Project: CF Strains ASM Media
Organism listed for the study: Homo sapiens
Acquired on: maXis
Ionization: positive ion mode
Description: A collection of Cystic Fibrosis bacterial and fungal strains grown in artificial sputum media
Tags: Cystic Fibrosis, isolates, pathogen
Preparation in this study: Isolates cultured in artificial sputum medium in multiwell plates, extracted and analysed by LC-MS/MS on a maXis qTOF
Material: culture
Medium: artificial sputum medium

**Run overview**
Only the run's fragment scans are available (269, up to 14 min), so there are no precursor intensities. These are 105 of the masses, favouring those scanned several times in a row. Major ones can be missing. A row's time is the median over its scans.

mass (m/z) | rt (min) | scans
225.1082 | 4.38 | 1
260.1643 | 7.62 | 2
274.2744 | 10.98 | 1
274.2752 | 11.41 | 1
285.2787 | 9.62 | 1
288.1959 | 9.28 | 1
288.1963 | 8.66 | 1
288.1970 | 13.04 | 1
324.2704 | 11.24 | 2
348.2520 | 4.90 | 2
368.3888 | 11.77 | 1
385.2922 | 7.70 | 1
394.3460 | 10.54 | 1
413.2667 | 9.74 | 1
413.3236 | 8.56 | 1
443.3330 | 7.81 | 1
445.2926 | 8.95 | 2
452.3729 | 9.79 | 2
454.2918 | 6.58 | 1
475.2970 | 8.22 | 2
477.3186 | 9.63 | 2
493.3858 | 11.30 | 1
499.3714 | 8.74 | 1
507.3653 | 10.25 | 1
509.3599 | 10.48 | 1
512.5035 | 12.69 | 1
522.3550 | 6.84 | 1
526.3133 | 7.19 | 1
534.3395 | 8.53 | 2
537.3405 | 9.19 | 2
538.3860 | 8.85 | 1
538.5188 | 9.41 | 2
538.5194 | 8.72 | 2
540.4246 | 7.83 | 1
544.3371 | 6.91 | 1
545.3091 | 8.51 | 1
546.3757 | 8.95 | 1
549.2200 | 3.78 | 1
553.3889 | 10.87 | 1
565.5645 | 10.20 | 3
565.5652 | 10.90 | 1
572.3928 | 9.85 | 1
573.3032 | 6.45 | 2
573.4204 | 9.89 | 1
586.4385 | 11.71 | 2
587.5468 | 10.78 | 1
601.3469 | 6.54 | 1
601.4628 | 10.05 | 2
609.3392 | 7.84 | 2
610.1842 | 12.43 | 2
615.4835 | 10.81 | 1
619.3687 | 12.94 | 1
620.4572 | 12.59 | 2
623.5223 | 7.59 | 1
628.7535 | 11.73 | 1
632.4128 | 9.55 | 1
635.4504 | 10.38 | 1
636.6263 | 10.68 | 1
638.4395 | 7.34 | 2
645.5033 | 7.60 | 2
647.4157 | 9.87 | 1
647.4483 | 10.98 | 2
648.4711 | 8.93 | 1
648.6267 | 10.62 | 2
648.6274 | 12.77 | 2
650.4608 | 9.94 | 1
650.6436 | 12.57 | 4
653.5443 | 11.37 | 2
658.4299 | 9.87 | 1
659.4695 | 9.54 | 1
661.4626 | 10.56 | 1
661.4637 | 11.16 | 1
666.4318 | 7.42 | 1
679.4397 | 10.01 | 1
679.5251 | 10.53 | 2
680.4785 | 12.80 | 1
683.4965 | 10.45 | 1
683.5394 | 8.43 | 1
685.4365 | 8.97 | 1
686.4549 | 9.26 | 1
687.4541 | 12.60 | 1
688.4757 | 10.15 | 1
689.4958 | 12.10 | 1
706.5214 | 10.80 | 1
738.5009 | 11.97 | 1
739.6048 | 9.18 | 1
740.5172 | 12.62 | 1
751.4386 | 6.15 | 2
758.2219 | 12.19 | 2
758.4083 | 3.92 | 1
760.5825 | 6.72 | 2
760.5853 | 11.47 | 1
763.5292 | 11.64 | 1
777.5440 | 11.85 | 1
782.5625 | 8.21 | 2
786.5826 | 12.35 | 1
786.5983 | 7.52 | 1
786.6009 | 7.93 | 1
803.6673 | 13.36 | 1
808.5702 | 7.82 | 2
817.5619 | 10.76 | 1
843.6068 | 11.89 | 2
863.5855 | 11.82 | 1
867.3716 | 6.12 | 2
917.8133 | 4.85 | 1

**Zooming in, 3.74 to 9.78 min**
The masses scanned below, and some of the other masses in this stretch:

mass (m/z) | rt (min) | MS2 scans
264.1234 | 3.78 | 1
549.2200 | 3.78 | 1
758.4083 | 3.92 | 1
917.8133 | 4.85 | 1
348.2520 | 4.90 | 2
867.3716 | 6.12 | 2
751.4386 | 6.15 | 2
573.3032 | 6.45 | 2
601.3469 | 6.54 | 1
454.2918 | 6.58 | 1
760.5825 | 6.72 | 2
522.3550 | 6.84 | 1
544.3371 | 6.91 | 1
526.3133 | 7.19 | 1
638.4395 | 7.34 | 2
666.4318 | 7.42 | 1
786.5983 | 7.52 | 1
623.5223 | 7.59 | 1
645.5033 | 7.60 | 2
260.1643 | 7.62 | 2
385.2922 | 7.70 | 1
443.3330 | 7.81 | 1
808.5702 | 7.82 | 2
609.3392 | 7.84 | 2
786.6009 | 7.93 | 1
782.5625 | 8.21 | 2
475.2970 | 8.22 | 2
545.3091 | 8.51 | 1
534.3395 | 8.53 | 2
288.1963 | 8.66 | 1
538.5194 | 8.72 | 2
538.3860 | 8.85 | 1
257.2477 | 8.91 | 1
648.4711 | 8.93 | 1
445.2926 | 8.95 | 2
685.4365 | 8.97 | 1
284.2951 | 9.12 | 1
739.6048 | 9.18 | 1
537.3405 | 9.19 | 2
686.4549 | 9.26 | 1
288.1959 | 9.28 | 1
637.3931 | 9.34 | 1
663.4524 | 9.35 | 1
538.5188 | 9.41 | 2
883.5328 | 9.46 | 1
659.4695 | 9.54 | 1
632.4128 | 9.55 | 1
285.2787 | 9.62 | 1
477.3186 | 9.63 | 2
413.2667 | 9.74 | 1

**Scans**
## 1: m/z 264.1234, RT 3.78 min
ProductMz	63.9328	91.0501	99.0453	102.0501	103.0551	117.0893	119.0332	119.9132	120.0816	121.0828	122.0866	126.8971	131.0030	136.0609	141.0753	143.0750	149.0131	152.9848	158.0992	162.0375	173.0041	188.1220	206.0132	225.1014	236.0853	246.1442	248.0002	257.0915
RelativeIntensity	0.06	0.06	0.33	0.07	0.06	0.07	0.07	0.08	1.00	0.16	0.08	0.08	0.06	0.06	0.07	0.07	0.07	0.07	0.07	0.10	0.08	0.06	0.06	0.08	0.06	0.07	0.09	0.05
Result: Likely formula C14H17NO4 ([M+H]+, ion C14H18NO4+). (p = 0.91)

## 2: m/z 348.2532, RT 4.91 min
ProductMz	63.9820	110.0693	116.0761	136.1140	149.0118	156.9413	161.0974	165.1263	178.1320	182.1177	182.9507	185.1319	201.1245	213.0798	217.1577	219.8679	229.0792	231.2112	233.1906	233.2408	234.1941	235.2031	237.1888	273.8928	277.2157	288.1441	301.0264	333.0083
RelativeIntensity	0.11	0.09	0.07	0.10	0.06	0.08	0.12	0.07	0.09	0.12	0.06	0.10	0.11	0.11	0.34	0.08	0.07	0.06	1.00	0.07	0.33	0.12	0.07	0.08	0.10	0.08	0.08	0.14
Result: Assigned ions: 233.1906 C16H25O+, 217.1577 C15H21O+, 182.1177 C10H16NO2+, 161.0974 C11H13O+. The ion is C21H34NO3+. (p = 0.94)

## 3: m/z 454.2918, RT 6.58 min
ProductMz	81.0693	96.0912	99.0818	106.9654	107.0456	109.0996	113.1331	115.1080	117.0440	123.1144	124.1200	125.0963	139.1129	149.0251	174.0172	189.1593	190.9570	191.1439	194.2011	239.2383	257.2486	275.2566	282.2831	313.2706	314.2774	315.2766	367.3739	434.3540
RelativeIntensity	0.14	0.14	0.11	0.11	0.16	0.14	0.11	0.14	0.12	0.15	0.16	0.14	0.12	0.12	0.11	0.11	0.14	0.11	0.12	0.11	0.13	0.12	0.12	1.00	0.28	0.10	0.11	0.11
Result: lysophosphatidylethanolamine; LPE 16:0; C21H44NO7P; [M+H]+.

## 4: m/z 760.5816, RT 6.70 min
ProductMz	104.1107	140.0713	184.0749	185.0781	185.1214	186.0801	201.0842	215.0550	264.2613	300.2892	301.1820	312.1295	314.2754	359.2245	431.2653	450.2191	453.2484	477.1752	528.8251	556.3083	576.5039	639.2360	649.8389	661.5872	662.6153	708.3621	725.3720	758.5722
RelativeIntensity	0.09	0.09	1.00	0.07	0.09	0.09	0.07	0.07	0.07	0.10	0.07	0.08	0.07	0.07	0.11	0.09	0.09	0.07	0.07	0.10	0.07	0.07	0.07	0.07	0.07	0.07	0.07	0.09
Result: Lipid: PC 34:1 (C42H82NO8P, [M+H]+).

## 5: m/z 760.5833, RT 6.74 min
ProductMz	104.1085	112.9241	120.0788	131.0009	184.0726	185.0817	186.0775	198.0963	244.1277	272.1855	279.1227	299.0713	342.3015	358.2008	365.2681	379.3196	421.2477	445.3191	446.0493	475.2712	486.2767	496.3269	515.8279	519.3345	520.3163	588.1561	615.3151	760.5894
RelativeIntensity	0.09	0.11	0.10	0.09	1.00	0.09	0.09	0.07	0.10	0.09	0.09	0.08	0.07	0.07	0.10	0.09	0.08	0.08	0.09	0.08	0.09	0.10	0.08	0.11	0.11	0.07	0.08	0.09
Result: PC 34:1, C42H82NO8P, [M+H]+; phosphatidylcholine by its class-specific fragments.

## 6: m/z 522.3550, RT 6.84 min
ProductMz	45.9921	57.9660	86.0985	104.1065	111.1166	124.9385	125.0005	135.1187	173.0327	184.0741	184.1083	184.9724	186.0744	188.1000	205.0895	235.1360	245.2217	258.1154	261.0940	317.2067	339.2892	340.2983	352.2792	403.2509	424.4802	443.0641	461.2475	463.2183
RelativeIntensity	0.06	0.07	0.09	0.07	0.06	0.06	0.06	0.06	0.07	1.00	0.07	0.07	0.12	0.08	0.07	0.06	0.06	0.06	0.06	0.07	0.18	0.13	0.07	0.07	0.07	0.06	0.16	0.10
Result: The ion is C26H53NO7P+. (p = 0.97)

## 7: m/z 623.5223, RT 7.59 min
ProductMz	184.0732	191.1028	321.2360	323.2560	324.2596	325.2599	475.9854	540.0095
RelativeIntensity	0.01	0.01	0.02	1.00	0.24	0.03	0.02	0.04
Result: The ion is C36H72NaO6+. (p = 0.97)

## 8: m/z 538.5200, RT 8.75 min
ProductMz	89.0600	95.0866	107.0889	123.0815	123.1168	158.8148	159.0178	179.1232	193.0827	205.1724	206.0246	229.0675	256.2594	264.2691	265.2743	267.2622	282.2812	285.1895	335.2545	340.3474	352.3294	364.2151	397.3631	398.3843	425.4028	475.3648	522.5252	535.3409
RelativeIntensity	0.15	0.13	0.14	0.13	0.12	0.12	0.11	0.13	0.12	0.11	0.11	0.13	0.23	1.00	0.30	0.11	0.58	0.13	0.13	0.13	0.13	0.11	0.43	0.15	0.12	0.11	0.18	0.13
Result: Cer 18:1;O2/16:0, C34H67NO3, [M+H]+; ceramide by its class-specific fragments.

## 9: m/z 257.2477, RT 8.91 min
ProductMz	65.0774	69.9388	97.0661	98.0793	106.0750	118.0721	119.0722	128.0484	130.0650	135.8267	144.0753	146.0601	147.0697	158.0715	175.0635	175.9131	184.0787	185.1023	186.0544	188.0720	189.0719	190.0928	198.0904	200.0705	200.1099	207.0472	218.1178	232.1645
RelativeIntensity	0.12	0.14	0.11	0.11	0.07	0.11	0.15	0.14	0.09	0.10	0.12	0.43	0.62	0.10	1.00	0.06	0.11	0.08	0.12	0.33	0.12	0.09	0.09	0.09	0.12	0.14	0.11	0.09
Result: Ion formula probably C16H33O2+. Some main peaks are unassigned, so the spectrum may be mixed.

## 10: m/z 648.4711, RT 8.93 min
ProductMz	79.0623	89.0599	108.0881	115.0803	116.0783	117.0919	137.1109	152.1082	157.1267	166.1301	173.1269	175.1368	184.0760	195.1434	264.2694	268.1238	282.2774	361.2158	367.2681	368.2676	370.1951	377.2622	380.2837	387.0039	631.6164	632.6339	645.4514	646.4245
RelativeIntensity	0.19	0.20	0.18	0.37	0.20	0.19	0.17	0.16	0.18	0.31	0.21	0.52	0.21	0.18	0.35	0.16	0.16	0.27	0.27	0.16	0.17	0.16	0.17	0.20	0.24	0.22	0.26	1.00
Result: Ion formula probably C34H66NO10+. The call may need more than this one scan.

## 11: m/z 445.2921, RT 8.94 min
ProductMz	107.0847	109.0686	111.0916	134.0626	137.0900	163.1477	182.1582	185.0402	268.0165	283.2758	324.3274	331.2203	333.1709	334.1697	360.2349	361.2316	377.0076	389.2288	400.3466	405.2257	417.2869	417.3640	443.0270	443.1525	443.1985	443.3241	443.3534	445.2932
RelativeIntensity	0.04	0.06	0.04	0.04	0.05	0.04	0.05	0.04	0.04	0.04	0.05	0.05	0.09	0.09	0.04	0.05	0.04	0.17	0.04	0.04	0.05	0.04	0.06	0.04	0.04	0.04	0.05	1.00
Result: Neutral losses: C4H8 to 389.2288. Ion formula probably C25H42NaO5+. This ion alone may not settle the call.

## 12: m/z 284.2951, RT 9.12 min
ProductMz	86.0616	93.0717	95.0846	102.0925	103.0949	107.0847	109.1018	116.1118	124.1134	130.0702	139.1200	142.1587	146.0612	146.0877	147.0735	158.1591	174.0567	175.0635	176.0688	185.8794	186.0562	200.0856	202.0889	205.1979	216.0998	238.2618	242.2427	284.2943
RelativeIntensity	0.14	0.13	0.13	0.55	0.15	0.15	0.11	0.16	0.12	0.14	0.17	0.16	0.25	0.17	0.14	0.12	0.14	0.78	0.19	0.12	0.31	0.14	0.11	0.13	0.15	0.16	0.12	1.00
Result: Ion formula probably C18H38NO+. Some main peaks are unassigned, so the spectrum may be mixed.

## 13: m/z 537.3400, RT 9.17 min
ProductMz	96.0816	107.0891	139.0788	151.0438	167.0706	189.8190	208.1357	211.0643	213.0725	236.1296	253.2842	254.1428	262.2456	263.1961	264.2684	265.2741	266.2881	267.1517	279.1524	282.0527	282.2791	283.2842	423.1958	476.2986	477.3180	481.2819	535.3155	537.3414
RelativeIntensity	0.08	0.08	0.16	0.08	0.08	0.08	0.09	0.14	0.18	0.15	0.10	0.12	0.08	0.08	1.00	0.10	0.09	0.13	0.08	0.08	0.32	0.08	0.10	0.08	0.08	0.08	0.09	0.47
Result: By mass alone: 96.0816 C6H10N+. No formula scored well. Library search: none.

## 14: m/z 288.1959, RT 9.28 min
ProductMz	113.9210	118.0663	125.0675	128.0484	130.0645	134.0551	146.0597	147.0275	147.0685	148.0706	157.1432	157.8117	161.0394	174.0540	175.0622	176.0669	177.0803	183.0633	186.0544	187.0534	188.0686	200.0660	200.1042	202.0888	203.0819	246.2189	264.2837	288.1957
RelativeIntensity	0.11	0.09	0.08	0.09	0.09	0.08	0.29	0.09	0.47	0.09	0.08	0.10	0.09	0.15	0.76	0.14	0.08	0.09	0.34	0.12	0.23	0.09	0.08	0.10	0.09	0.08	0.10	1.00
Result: Peaks explained: 174.0540 C10H8NO2+, 146.0597 C9H8NO+, 128.0484 C9H6N+. The ion is C18H26NO2+.

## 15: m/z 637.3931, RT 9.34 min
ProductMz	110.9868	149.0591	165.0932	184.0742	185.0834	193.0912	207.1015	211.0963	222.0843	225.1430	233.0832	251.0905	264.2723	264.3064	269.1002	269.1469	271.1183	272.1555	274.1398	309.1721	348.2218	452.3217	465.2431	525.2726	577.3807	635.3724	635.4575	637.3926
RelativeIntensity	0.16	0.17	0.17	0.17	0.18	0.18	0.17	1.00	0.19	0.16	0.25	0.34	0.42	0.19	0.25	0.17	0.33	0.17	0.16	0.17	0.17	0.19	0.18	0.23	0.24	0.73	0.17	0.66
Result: No formula scored well. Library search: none.

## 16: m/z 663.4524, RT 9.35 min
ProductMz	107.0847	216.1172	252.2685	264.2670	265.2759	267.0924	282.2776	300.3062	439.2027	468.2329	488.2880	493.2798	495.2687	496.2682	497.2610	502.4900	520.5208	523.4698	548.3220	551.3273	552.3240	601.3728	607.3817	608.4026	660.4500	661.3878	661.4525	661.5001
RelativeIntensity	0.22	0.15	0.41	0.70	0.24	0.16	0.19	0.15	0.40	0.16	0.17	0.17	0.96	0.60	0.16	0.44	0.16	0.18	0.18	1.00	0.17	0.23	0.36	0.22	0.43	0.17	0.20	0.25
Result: [M+H]+ of C42H63O4P; a weak lead is Tris(2,4-di-tert-butylphenyl)phosphate, CC(C)(C)c1ccc(OP(=O)(Oc2ccc(C(C)(C)C)cc2C(C)(C)C)Oc2ccc(C(C)(C)C)cc2C(C)(C)C)c(C(C)(C)C)c1 or something close to it. Some main peaks are unassigned, so the spectrum may be mixed.

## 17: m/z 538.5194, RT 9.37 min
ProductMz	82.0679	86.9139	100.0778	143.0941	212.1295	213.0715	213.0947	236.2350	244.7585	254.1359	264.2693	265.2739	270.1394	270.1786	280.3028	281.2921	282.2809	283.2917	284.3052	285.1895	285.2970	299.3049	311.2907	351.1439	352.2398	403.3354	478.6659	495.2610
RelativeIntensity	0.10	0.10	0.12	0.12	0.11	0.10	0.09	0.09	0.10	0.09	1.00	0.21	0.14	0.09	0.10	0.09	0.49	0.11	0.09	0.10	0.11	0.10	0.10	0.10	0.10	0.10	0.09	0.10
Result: Lipid: Cer 18:1;O2/16:0 (C34H67NO3, [M+H]+).

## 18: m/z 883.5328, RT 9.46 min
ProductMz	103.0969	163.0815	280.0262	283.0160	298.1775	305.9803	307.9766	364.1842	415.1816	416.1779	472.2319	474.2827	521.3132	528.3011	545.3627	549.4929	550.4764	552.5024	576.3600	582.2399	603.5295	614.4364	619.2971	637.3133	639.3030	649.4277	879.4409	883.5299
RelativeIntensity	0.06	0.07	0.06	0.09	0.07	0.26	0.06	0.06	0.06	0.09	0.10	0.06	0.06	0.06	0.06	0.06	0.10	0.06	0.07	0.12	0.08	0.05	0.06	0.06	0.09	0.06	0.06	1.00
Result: Ion formula probably C45H81NaO13P+. The call may need more than this one scan. (p = 0.66)

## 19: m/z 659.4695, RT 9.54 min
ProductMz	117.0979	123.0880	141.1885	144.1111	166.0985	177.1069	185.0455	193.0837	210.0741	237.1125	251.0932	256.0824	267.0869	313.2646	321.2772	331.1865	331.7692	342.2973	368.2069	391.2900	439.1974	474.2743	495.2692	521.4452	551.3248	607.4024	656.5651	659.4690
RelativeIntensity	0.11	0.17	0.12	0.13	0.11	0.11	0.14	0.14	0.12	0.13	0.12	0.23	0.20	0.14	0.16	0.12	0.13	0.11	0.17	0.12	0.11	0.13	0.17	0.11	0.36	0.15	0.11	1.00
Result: Ion formula probably C34H68NaO10+. This ion alone may not settle the call.

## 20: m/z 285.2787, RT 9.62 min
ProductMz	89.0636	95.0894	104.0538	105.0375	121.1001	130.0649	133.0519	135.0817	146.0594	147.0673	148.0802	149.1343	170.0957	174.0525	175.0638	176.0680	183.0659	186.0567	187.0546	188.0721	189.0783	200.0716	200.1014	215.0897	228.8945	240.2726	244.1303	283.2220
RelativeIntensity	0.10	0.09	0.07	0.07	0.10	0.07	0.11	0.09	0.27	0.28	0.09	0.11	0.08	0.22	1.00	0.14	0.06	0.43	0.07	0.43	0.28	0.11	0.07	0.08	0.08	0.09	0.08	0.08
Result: No formula scored well. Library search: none.

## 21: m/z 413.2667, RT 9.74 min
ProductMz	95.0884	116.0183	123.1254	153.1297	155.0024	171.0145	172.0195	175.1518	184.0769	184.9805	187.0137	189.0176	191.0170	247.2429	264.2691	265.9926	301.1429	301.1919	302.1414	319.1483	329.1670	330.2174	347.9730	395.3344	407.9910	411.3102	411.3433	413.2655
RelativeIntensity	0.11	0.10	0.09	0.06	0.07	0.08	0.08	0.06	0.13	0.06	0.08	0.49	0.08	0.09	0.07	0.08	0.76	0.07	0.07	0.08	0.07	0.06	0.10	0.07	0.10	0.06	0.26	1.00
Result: [M+Na]+ of C24H38O4; a weak lead is Dioctyl Phthalate, CCCCCCCCOC(=O)c1ccccc1C(=O)OCCCCCCCC or something close to it.

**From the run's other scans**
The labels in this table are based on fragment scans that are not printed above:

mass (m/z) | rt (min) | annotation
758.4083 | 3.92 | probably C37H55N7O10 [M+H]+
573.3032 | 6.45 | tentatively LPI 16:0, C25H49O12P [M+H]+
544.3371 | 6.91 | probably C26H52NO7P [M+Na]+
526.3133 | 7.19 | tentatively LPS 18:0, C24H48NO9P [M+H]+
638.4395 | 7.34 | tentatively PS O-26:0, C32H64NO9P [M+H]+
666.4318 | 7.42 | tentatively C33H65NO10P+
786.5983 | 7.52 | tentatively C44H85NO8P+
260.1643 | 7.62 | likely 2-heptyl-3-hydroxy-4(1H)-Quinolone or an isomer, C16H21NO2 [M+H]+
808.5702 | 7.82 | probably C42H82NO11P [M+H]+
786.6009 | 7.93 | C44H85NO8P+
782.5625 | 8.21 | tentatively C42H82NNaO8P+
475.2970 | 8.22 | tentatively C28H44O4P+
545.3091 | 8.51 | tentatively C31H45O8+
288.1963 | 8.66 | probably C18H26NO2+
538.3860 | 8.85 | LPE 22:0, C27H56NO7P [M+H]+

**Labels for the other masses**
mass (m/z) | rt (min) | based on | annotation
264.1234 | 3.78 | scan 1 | probably C14H17NO4 [M+H]+
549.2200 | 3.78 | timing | probably [2M+Na]+ of the molecule that gives 264.1234 (C14H17NO4)
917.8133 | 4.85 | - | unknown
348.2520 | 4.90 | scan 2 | C21H34NO3+
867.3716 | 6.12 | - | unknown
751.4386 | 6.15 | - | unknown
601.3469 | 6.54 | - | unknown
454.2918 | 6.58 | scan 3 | LPE 16:0, C21H44NO7P [M+H]+
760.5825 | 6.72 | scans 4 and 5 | PC 34:1, C42H82NO8P [M+H]+
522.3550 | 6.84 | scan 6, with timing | probably [M+H]+ of the molecule that gives 544.3371 (C26H52NO7P)
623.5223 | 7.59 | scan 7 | C36H72NaO6+
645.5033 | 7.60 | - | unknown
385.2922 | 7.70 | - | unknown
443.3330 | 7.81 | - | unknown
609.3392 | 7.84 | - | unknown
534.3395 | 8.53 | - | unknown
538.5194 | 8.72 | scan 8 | Cer 18:1;O2/16:0, C34H67NO3 [M+H]+
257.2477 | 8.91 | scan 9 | tentatively C16H33O2+ (the spectrum may be mixed)
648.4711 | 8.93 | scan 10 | tentatively C34H66NO10+
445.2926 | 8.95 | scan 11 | tentatively C25H42NaO5+
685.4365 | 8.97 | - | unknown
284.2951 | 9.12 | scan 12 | tentatively C18H38NO+ (the spectrum may be mixed)
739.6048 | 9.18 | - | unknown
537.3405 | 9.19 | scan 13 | unknown
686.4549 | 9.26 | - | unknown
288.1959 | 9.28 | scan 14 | probably C18H26NO2+
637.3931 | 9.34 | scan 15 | unknown
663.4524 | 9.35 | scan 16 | tentatively Tris(2,4-di-tert-butylphenyl)phosphate or an isomer, C42H63O4P [M+H]+ (the spectrum may be mixed), usually a lab contaminant
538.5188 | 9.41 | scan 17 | Cer 18:1;O2/16:0, C34H67NO3 [M+H]+
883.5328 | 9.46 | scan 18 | tentatively C45H81NaO13P+
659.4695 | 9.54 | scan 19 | tentatively C34H68NaO10+
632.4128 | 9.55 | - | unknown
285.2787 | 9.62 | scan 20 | unknown
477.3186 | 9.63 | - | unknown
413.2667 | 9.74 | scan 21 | tentatively Dioctyl Phthalate or an isomer, C24H38O4 [M+Na]+, usually a lab contaminant

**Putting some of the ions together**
- At 3.78 min, 2 masses probably come from one molecule, C14H17NO4: 264.1234 [M+H]+ and 549.2200 [2M+Na]+.
- At 6.91 min, 2 masses probably come from one molecule, C26H52NO7P: 544.3371 [M+Na]+ and 522.3550 [M+H]+.